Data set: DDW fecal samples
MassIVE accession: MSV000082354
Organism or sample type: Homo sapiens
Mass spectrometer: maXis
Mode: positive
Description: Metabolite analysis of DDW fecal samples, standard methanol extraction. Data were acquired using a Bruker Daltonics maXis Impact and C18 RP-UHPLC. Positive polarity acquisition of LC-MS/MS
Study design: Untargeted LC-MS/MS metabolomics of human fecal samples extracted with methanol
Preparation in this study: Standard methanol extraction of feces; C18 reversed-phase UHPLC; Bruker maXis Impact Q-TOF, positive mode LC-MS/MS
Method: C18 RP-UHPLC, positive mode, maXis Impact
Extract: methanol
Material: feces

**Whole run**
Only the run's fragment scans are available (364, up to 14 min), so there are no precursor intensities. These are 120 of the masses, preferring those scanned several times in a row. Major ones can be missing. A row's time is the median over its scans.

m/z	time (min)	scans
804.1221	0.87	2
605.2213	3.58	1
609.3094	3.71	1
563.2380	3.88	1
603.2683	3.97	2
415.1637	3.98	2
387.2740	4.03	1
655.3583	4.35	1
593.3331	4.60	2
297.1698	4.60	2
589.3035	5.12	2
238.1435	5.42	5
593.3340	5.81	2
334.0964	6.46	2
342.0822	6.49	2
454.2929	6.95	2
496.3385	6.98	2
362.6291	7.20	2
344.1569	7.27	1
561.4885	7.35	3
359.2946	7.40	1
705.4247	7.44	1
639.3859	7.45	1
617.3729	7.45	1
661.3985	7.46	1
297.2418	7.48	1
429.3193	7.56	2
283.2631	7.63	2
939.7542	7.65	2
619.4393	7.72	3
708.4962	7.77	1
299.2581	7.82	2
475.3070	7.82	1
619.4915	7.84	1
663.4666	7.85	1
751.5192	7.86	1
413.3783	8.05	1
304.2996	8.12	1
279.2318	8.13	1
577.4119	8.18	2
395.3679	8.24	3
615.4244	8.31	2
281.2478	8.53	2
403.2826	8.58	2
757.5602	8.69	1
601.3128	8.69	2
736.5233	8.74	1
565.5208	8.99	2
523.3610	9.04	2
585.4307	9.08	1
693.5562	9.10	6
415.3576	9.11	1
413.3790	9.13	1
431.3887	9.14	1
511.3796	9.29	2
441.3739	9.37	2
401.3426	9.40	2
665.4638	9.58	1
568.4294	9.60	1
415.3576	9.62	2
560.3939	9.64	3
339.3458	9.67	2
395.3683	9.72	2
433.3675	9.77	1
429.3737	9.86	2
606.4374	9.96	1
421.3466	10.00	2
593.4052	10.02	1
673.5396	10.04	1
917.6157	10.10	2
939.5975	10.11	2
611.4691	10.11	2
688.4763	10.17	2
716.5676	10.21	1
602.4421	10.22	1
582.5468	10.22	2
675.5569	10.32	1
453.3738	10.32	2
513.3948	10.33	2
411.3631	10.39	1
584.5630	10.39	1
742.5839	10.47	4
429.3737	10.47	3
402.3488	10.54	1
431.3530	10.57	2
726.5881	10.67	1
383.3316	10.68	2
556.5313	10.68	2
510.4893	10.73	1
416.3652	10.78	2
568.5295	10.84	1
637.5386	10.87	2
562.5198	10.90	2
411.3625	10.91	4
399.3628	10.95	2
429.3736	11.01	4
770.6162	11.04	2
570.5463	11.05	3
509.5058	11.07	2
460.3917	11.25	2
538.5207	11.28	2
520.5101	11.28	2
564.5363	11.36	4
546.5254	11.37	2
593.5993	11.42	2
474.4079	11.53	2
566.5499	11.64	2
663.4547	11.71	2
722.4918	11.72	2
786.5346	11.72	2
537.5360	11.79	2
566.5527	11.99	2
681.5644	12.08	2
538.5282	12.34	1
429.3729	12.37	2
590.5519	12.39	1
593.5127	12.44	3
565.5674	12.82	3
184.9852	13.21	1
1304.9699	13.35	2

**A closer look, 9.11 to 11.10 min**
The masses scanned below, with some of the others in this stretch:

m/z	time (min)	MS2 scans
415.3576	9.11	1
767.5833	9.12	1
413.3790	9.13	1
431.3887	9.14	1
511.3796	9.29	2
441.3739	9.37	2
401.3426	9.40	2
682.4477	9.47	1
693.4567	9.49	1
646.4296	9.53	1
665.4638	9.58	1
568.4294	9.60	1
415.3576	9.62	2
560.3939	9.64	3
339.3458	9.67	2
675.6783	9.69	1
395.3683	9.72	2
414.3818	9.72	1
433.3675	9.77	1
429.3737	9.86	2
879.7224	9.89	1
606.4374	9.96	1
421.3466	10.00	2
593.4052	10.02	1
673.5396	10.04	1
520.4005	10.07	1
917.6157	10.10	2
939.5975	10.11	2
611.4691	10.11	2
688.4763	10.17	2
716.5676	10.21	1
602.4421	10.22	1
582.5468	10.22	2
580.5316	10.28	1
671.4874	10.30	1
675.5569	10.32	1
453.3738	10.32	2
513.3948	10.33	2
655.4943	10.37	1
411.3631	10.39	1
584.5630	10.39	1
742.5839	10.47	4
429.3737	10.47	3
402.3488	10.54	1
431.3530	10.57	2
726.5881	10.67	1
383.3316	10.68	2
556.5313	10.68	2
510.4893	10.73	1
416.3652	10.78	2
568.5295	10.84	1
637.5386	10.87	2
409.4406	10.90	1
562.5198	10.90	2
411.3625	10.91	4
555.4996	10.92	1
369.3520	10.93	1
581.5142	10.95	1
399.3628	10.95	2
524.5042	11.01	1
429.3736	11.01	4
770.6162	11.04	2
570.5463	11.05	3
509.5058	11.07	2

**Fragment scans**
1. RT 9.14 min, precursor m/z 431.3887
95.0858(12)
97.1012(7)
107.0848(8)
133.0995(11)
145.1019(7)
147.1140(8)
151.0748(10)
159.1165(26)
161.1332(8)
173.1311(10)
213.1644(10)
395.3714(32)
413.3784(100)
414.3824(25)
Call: C29H51O2+; most likely C29H50O2 as [M+H]+. No structure assigned. Confidence 0.87. Likely class: Steroids and steroid derivatives.
Peak formulas, by exact mass:
413.3784 = C29H49O+
213.1644 = C16H21+
161.1332 = C12H17+
159.1165 = C12H15+
151.0748 = C9H11O2+
145.1019 = C11H13+
107.0848 = C8H11+
97.1012 = C7H13+
95.0858 = C7H11+
Chance of each structure for C29H50O2 [M+H]+:
0.22 Stigmast-4-ene-3,6-diol, CCC(CCC(C)C1CCC2C3CC(O)C4=CC(O)CCC4(C)C3CCC12C)C(C)C
0.07 CCC(CCC(C)C1CCC2C3C=CC4(O)CC(O)CCC4(C)C3CCC12C)C(C)C
0.04 CCC(CCC(C)C1CCC2C3CC4OC45CC(O)CCC5(C)C3CCC12C)C(C)C
0.03 CC(C)CCCC(C)C1CCC2C3CC=C4C(C)(C)C(O)C(O)CC4(C)C3CCC12C
0.64 not listed

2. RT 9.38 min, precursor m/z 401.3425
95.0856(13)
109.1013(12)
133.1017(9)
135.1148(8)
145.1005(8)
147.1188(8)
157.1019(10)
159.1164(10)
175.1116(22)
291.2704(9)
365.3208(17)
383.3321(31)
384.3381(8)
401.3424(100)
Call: C27H45O2+; most likely C27H44O2 as [M+H]+. No structure assigned. Confidence 0.88. Likely class: Steroids and steroid derivatives.
Peak formulas, by exact mass:
401.3424 = C27H45O2+ precursor
383.3321 = C27H43O+
365.3208 = C27H41+
175.1116 = C12H15O+
159.1164 = C12H15+
157.1019 = C12H13+
145.1005 = C11H13+
133.1017 = C10H13+
109.1013 = C8H13+
95.0856 = C7H11+
Chance of each structure for C27H44O2 [M+H]+:
0.15 CC(C)CCCC(C)C1CCC2C3CC(O)C4=CC(=O)CCC4(C)C3CCC12C
0.08 CC(C)CCCC(C)C1CCC2C3CCC45OC4C(=O)CCC5(C)C3CCC12C
0.07 CC(C)CCCC(C)C1CCC2C3C(O)CC4=CCC(=O)CC4(C)C3CCC12C
0.70 not listed

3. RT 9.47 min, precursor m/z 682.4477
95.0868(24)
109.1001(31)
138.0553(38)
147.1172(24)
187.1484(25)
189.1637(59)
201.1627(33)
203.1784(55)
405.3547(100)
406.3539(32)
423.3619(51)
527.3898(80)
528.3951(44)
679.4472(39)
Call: Tentative composition C44H60NO5+. Confidence 0.82.
Peak formulas, by exact mass:
528.3951 = C37H52O2+•
527.3898 = C37H51O2+
423.3619 = C30H47O+
406.3539 = C22H48NO5+
203.1784 = C15H23+
201.1627 = C15H21+
189.1637 = C14H21+
187.1484 = C14H19+
147.1172 = C11H15+
138.0553 = C7H8NO2+

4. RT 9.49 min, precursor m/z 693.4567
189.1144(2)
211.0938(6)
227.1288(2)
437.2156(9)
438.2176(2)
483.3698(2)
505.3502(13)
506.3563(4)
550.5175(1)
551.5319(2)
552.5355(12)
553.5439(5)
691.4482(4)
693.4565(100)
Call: Tentative composition C37H66NaO10+.
Peak formulas, by exact mass:
693.4565 = C37H66NaO10+ precursor
483.3698 = C28H51O6+
437.2156 = C21H34NaO8+
227.1288 = C12H19O4+
211.0938 = C9H16NaO4+

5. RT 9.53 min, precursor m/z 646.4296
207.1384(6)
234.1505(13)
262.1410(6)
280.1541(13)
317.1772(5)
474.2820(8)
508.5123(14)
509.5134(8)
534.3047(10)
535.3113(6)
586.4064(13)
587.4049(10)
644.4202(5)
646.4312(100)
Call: C35H61NNaO8+; most likely C35H61NO8 as [M+Na]+. No structure assigned. A better scan would help confirm this. Confidence 0.71.
Peak formulas, by exact mass:
646.4312 = C35H61NNaO8+ precursor
586.4064 = C33H57NNaO6+
535.3113 = C27H46NNaO8+•
534.3047 = C27H45NNaO8+
474.2820 = C25H41NNaO6+
317.1772 = C22H23NO+•
280.1541 = C15H22NO4+
262.1410 = C13H21NNaO3+
207.1384 = C13H19O2+

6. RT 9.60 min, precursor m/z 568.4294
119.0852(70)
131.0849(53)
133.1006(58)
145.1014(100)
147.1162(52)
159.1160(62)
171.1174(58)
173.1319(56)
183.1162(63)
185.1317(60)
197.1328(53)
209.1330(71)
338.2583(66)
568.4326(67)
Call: Small ions: 173.1319 C13H17+, 171.1174 C13H15+, 159.1160 C12H15+, 147.1162 C11H15+, 145.1014 C11H13+, 133.1006 C10H13+, 131.0849 C10H11+, 119.0852 C9H11+.

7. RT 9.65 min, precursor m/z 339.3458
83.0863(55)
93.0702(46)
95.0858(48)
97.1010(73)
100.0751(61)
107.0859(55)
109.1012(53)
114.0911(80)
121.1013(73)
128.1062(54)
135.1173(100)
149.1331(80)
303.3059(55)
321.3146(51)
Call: Small ions: 135.1173 C10H15+, 121.1013 C9H13+, 109.1012 C8H13+, 107.0859 C8H11+, 97.1010 C7H13+, 95.0858 C7H11+, 93.0702 C7H9+, 83.0863 C6H11+.

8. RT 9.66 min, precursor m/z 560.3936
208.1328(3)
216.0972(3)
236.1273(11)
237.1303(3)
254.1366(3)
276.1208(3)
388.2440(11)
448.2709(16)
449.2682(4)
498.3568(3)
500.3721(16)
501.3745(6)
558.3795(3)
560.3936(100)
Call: C31H55NNaO6+; most likely C31H55NO6 as [M+Na]+. No structure assigned. Confidence 0.81.
Peak formulas, by exact mass:
560.3936 = C31H55NNaO6+ precursor
388.2440 = C21H35NNaO4+
276.1208 = C13H19NNaO4+
254.1366 = C11H21NNaO4+
236.1273 = C13H18NO3+
208.1328 = C12H18NO2+

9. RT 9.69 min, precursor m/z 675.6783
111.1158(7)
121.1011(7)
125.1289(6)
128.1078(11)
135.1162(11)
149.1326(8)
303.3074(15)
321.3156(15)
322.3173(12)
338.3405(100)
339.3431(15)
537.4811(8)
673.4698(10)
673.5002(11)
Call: Composition C44H87N2O2+; not identified further. A better scan would help confirm this. Confidence 0.97.
Peak formulas, by exact mass:
338.3405 = C22H44NO+
321.3156 = C22H41O+
149.1326 = C11H17+
135.1162 = C10H15+
128.1078 = C7H14NO+
121.1011 = C9H13+
111.1158 = C8H15+

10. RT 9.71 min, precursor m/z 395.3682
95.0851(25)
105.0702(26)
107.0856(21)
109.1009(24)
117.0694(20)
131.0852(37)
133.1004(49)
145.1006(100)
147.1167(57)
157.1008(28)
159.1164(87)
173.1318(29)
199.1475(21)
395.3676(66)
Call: Tentative composition C29H47+. Confidence 0.88. Likely class: Steroids and steroid derivatives.
Peak formulas, by exact mass:
395.3676 = C29H47+ precursor
199.1475 = C15H19+
173.1318 = C13H17+
159.1164 = C12H15+
157.1008 = C12H13+
147.1167 = C11H15+
145.1006 = C11H13+
133.1004 = C10H13+
131.0852 = C10H11+
117.0694 = C9H9+
109.1009 = C8H13+
107.0856 = C8H11+
105.0702 = C8H9+
95.0851 = C7H11+
Chance of each structure:
0.19 Ikshusterol, CCC(CCC(C)C1CCC2C3C(O)C=C4CC(O)CCC4(C)C3CCC12C)C(C)C as [M+H-2H2O]+
0.04 Stigmast-4-ene-3,6-diol, CCC(CCC(C)C1CCC2C3CC(O)C4=CC(O)CCC4(C)C3CCC12C)C(C)C as [M+H-2H2O]+
0.04 CCC(CCC(C)C1CCC2C3C=CC4=CC=CCC4(C)C3CCC12C)C(C)C as [M+H]+
0.73 not listed

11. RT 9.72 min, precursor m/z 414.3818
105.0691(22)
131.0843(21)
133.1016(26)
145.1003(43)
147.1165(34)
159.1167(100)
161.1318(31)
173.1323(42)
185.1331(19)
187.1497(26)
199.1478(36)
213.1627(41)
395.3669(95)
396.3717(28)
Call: Composition C29H49O+; not identified further. Confidence 0.95. Likely class: Steroids and steroid derivatives. The selected precursor is its M+1 isotope peak.

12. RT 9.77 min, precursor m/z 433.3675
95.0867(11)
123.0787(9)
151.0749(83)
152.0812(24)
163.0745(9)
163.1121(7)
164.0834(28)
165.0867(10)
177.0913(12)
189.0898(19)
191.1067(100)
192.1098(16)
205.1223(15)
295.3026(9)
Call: Tentative composition C28H49O3+. Confidence 0.62. Likely class: Prenol lipids.
Peak formulas, by exact mass:
205.1223 = C13H17O2+
191.1067 = C12H15O2+
177.0913 = C11H13O2+
164.0834 = C10H12O2+•
163.1121 = C11H15O+
163.0745 = C10H11O2+
151.0749 = C9H11O2+
Chance of each structure for C28H48O3 [M+H]+:
0.10 13'-Hydroxy-gamma-tocopherol, Cc1c(O)cc2c(c1C)OC(C)(CCCC(C)CCCC(C)CCCC(C)CO)CC2
0.03 Cc1c(O)cc2c(c1C)OC(C)(CCCC(C)CCCC(C)CCCC(C)C)C(O)C2 (in silico)
0.03 Cc1cc(O)c(C)c2c1OC(C)(CCCC(C)CCCC(C)CCCC(C)CO)CC2 (in silico)
0.84 not listed

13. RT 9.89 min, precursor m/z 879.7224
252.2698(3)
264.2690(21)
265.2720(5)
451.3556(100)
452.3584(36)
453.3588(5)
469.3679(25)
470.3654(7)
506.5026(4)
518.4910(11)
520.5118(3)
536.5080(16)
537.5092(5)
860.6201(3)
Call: Tentative composition C58H96NaO4+. Confidence 0.51.
Peak formulas, by exact mass:
469.3679 = C31H49O3+

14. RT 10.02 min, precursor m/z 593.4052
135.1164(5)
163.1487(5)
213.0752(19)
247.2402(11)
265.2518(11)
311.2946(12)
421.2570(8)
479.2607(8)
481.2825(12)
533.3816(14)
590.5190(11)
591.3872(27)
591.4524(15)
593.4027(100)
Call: C32H58NaO8+; most likely C32H58O8 as [M+Na]+. No structure assigned. A better scan would help confirm this. Confidence 0.78.
Peak formulas, by exact mass:
593.4027 = C32H58NaO8+ precursor
533.3816 = C30H54NaO6+
479.2607 = C24H40NaO8+
421.2570 = C22H38NaO6+
311.2946 = C20H39O2+
265.2518 = C18H33O+
213.0752 = C10H13O5+
163.1487 = C12H19+
135.1164 = C10H15+
Chance of each structure for C32H58O8 [M+Na]+:
0.41 tris(2-ethylhexyl) 2-acetyloxypropane-1,2,3-tricarboxylate, CCCCC(CC)COC(=O)CC(CC(=O)OCC(CC)CCCC)(OC(C)=O)C(=O)OCC(CC)CCCC
0.05 CC(=O)OC(CC(=O)OCCCCCC(C)C)(CC(=O)OCCCCCC(C)C)C(=O)OCCCCCC(C)C
0.54 not listed

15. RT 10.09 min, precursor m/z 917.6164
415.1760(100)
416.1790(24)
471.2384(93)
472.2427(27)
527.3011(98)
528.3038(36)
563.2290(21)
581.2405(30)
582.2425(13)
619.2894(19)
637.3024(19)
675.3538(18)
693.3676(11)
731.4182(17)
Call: Tentatively CC(C)(C)c1cc(CCC(=O)OCC(CO)(COC(=O)CCc2cc(C(C)(C)C)c(O)c(C(C)(C)C)c2)COC(=O)CCc2cc(C(C)(C)C)c(O)c(C(C)(C)C)c2)cc(C(C)(C)C)c1O (C56H84O10, [M+H]+). Confidence 0.64.
Peak formulas, by exact mass:
731.4182 = C44H59O9+
675.3538 = C40H51O9+
637.3024 = C36H45O10+
619.2894 = C36H43O9+
581.2405 = C32H37O10+
563.2290 = C32H35O9+
527.3011 = C31H43O7+
471.2384 = C27H35O7+
415.1760 = C23H27O7+
Chance of each structure for C56H84O10 [M+H]+:
0.64 CC(C)(C)c1cc(CCC(=O)OCC(CO)(COC(=O)CCc2cc(C(C)(C)C)c(O)c(C(C)(C)C)c2)COC(=O)CCc2cc(C(C)(C)C)c(O)c(C(C)(C)C)c2)cc(C(C)(C)C)c1O
0.36 not listed

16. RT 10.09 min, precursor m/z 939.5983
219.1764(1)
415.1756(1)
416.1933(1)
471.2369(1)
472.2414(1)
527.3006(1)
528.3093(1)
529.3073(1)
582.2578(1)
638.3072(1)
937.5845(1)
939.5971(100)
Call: Appears at about the same time as scan 15, and the two masses fit one molecule, C56H84O10, as [M+H]+ there and [M+Na]+ here. Tentatively CC(C)(C)c1cc(CCC(=O)OCC(CO)(COC(=O)CCc2cc(C(C)(C)C)c(O)c(C(C)(C)C)c2)COC(=O)CCc2cc(C(C)(C)C)c(O)c(C(C)(C)C)c2)cc(C(C)(C)C)c1O (C56H84O10, [M+Na]+). This ion alone may not settle the call. Confidence 0.60.
Peak formulas, by exact mass:
939.5971 = C56H84NaO10+ precursor
582.2578 = C34H39NaO7+•
529.3073 = C36H42NaO2+
528.3093 = C31H44O7+•
416.1933 = C25H29NaO4+•
415.1756 = C23H27O7+

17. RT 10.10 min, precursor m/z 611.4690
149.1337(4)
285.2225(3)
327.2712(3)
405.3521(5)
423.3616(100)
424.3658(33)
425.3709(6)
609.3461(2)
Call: C39H63O5+; most likely C39H62O5 as [M+H]+. No structure assigned. Confidence 0.73.
Peak formulas, by exact mass:
423.3616 = C30H47O+
405.3521 = C30H45+

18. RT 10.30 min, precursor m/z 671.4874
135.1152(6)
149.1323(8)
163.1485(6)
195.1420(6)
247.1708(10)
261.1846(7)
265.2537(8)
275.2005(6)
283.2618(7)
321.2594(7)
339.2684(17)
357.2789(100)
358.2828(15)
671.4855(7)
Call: Tentative composition C41H67O7+. Confidence 0.65.
Peak formulas, by exact mass:
671.4855 = C41H67O7+ precursor
357.2789 = C24H37O2+
339.2684 = C24H35O+
321.2594 = C24H33+
283.2618 = C18H35O2+
275.2005 = C18H27O2+
265.2537 = C18H33O+
261.1846 = C17H25O2+
163.1485 = C12H19+
149.1323 = C11H17+
Chance of each structure for C41H66O7 [M+H]+:
0.39 CC(CCC(=O)O)C1CCC2C3CCC4CC(OC5OC6OC(C)(C)C7CCC8C(C)CCC(C5C)C68O7)CCC4(C)C3CC(O)C12C
0.61 not listed

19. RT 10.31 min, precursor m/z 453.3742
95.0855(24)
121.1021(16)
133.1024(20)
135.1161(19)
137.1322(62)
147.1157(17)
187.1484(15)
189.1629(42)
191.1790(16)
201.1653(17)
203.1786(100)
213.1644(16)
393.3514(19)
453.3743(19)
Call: Composition C31H49O2+; not identified further. Confidence 0.99.
Peak formulas, by exact mass:
453.3743 = C31H49O2+ precursor
393.3514 = C29H45+
213.1644 = C16H21+
203.1786 = C15H23+
191.1790 = C14H23+
189.1629 = C14H21+
187.1484 = C14H19+
137.1322 = C10H17+
135.1161 = C10H15+
121.1021 = C9H13+
95.0855 = C7H11+

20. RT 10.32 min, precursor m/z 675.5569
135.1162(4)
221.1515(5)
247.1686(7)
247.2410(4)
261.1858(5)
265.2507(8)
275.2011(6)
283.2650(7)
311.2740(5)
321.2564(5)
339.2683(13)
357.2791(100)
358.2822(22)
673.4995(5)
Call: C42H75O6+; most likely C42H74O6 as [M+H]+. No structure assigned. Confidence 0.88.
Peak formulas, by exact mass:
357.2791 = C24H37O2+
339.2683 = C24H35O+
321.2564 = C24H33+
311.2740 = C23H35+
275.2011 = C18H27O2+
261.1858 = C17H25O2+
247.1686 = C16H23O2+
135.1162 = C10H15+
Chance of each structure for C42H74O6 [M+H]+:
0.08 CCCCCCC(O)CCCCCCCCCCC(=O)OC1CCC2(C)C(CCC3C2CC(O)C2(C)C(C(C)CCC(=O)O)CCC32)C1 (in silico)
0.06 CCCCCCC(O)CCCCCCCCCCC(=O)OC1CCC2(C)C(C1)CC(O)C1C2CCC2(C)C(C(C)CCC(=O)O)CCC12 (in silico)
0.86 not listed

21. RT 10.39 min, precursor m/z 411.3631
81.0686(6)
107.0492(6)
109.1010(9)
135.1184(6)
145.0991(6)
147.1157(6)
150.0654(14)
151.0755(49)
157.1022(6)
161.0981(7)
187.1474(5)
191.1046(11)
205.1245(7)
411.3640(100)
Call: Tentative composition C29H47O+. A better scan would help confirm this.

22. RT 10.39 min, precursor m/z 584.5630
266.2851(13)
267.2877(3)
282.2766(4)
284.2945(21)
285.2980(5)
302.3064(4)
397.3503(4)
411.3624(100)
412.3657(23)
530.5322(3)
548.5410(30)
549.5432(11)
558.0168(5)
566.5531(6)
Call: Tentative composition C36H74NO4+. Some main peaks are unassigned, so the spectrum may be mixed.

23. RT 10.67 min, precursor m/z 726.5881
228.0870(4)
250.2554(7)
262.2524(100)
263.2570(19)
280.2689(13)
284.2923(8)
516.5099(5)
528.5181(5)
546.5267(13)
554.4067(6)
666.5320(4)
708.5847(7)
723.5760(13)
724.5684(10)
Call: A weak lead: HexCer 36:2;O2, C42H79NO8, [M+H]+. A better scan would help confirm this. Confidence 0.60.
Peak formulas, by exact mass:
666.5320 = C39H72NO7+
554.4067 = C31H56NO7+
546.5267 = C36H68NO2+
262.2524 = C18H32N+

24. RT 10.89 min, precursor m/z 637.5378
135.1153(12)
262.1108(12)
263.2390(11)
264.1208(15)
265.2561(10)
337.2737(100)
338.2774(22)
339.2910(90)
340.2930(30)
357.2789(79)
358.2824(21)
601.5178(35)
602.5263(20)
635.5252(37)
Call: Tentative composition C39H73O6+.

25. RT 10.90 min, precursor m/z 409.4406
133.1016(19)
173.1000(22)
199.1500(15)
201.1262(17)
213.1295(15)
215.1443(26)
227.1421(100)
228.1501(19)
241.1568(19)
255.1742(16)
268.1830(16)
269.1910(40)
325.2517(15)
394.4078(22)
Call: Small ions: 133.1016 C10H13+.

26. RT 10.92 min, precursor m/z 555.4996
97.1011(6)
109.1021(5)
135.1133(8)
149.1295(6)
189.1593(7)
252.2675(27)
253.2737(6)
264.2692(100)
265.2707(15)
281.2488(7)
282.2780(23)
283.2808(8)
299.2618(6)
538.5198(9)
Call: Small ions: 109.1021 C8H13+, 97.1011 C7H13+.

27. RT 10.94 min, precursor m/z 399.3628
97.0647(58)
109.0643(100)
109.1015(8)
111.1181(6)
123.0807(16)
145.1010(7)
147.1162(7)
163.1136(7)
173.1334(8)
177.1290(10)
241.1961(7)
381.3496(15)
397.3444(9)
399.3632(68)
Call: Tentatively campest-4-en-3-one, CC(C)C(C)CCC(C)C1CCC2C3CCC4=CC(=O)CCC4(C)C3CCC12C (C28H46O, [M+H]+). Confidence 0.68. Likely class: Steroids and steroid derivatives.
Peak formulas, by exact mass:
399.3632 = C28H47O+ precursor
381.3496 = C28H45+
241.1961 = C18H25+
173.1334 = C13H17+
147.1162 = C11H15+
145.1010 = C11H13+
123.0807 = C8H11O+
109.1015 = C8H13+
109.0643 = C7H9O+
97.0647 = C6H9O+
Chance of each structure for C28H46O [M+H]+:
0.68 campest-4-en-3-one, CC(C)C(C)CCC(C)C1CCC2C3CCC4=CC(=O)CCC4(C)C3CCC12C
0.03 CCC(C)CCCC(C)C1CCC2C3CCC4=CC(=O)CCC4(C)C3CCC12C
0.29 not listed

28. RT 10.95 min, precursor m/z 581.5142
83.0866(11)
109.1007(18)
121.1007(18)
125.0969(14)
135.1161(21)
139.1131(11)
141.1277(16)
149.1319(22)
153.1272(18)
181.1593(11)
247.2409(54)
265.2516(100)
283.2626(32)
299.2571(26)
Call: Tentative composition C36H69O5+. This ion alone may not settle the call. Confidence 0.83.
Peak formulas, by exact mass:
299.2571 = C18H35O3+
283.2626 = C18H35O2+
265.2516 = C18H33O+
247.2409 = C18H31+
181.1593 = C12H21O+
153.1272 = C10H17O+
149.1319 = C11H17+
141.1277 = C9H17O+
135.1161 = C10H15+
125.0969 = C8H13O+
121.1007 = C9H13+
109.1007 = C8H13+

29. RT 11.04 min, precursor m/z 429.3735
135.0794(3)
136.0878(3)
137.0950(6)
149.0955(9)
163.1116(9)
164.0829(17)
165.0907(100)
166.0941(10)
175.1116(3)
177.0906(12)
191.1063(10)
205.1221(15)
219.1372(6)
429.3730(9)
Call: C29H49O2+; most likely C29H48O2 as [M+H]+. No structure assigned. Confidence 0.74. Likely class: Prenol lipids.
Peak formulas, by exact mass:
429.3730 = C29H49O2+ precursor
219.1372 = C14H19O2+
205.1221 = C13H17O2+
191.1063 = C12H15O2+
177.0906 = C11H13O2+
165.0907 = C10H13O2+
164.0829 = C10H12O2+•
163.1116 = C11H15O+
149.0955 = C10H13O+

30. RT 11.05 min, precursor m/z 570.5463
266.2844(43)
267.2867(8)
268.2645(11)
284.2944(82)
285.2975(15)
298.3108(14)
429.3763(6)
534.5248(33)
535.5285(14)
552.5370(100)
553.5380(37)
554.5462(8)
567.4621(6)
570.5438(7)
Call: A weak lead: Cer 35:0;O3, C35H71NO4, [M+H]+. Confidence 0.51.
Peak formulas, by exact mass:
570.5438 = C35H72NO4+ precursor
552.5370 = C35H70NO3+
534.5248 = C35H68NO2+
298.3108 = C19H40NO+
284.2944 = C18H38NO+
268.2645 = C17H34NO+
266.2844 = C18H36N+

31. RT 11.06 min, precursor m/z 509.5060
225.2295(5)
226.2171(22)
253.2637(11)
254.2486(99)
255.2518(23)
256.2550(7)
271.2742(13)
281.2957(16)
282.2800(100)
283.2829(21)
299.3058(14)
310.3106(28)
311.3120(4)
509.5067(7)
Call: [M+H]+ of C32H64N2O2; a weak lead is N-[2-(tetradecanoylamino)ethyl]hexadecanamide, CCCCCCCCCCCCCCCC(=O)NCCNC(=O)CCCCCCCCCCCCC or something close to it. Confidence 0.50. Likely class: Fatty Acyls.
Peak formulas, by exact mass:
509.5067 = C32H65N2O2+ precursor
310.3106 = C20H40NO+
299.3058 = C18H39N2O+
282.2800 = C18H36NO+
281.2957 = C18H37N2+
271.2742 = C16H35N2O+
254.2486 = C16H32NO+
253.2637 = C16H33N2+
226.2171 = C14H28NO+

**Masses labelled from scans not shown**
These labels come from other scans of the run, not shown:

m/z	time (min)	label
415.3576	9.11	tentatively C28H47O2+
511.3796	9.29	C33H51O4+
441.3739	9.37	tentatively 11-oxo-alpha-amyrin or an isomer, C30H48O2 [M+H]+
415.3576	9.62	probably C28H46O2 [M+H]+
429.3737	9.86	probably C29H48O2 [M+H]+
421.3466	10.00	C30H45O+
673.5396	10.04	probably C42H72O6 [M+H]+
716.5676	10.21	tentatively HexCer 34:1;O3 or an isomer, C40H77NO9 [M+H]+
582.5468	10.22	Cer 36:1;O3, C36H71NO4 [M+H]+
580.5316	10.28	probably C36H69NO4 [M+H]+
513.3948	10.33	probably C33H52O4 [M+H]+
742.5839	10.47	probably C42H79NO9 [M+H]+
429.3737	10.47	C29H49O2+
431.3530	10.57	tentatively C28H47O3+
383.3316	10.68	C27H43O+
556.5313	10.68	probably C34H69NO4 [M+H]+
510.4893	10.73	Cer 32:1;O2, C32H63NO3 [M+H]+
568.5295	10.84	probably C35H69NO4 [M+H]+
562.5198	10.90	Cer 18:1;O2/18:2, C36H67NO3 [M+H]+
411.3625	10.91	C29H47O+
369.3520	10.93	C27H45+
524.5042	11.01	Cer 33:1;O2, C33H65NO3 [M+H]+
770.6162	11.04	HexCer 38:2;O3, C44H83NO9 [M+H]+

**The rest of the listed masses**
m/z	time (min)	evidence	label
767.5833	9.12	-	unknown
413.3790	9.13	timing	probably [M+H-H2O]+ of the molecule that gives 431.3887 (C29H50O2)
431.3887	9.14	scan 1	probably C29H50O2 [M+H]+
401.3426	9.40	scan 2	probably C27H44O2 [M+H]+
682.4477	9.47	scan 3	tentatively C44H60NO5+
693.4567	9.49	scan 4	tentatively C37H66NaO10+
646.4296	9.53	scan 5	probably C35H61NO8 [M+Na]+
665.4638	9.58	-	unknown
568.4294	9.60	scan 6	unknown
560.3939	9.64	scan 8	probably C31H55NO6 [M+Na]+
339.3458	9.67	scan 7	unknown
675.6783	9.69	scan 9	probably C44H87N2O2+
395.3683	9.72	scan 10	tentatively C29H47+
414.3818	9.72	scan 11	perhaps an isotope peak of C29H49O+
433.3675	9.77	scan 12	tentatively C28H49O3+
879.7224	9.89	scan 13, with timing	probably [2M+Na]+ of the molecule that gives 429.3737 (C29H48O2)
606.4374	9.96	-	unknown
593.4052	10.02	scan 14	probably C32H58O8 [M+Na]+
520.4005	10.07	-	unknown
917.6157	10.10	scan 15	tentatively CC(C)(C)c1cc(CCC(=O)OCC(CO)(COC(=O)CCc2cc(C(C)(C)C)c(O)c(C(C)(C)C)c2)COC(=O)CCc2cc(C(C)(C)C)c(O)c(C(C)(C)C)c2)cc(C(C)(C)C)c1O, C56H84O10 [M+H]+, usually a lab contaminant
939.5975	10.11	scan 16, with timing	probably [M+Na]+ of the molecule that gives 917.6157 (C56H84O10), usually a lab contaminant
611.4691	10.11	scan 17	probably C39H62O5 [M+H]+
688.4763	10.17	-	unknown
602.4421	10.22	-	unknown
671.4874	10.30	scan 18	tentatively C41H67O7+
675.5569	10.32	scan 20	probably C42H74O6 [M+H]+
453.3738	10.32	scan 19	C31H49O2+
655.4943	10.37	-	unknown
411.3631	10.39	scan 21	tentatively C29H47O+
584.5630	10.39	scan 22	tentatively C36H74NO4+ (the spectrum may be mixed)
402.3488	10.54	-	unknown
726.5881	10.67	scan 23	tentatively HexCer 36:2;O2, C42H79NO8 [M+H]+
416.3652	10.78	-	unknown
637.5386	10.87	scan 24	tentatively C39H73O6+
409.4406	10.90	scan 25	unknown
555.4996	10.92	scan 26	unknown
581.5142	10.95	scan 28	tentatively C36H69O5+
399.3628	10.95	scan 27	tentatively campest-4-en-3-one, C28H46O [M+H]+
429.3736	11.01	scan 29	probably C29H48O2 [M+H]+
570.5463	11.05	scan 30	tentatively Cer 35:0;O3, C35H71NO4 [M+H]+
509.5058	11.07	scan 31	tentatively N-[2-(tetradecanoylamino)ethyl]hexadecanamide or an isomer, C32H64N2O2 [M+H]+, usually a lab contaminant

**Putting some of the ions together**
- At 9.14 min, 2 masses probably come from one molecule, C29H50O2: 431.3887 [M+H]+ and 413.3790 [M+H-H2O]+.
- At 9.86 min, 2 masses probably come from one molecule, C29H48O2: 429.3737 [M+H]+ and 879.7224 [2M+Na]+.
- At 10.10 min, 2 masses probably come from one molecule, tentatively CC(C)(C)c1cc(CCC(=O)OCC(CO)(COC(=O)CCc2cc(C(C)(C)C)c(O)c(C(C)(C)C)c2)COC(=O)CCc2cc(C(C)(C)C)c(O)c(C(C)(C)C)c2)cc(C(C)(C)C)c1O (C56H84O10), usually a lab contaminant: 917.6157 [M+H]+ and 939.5975 [M+Na]+.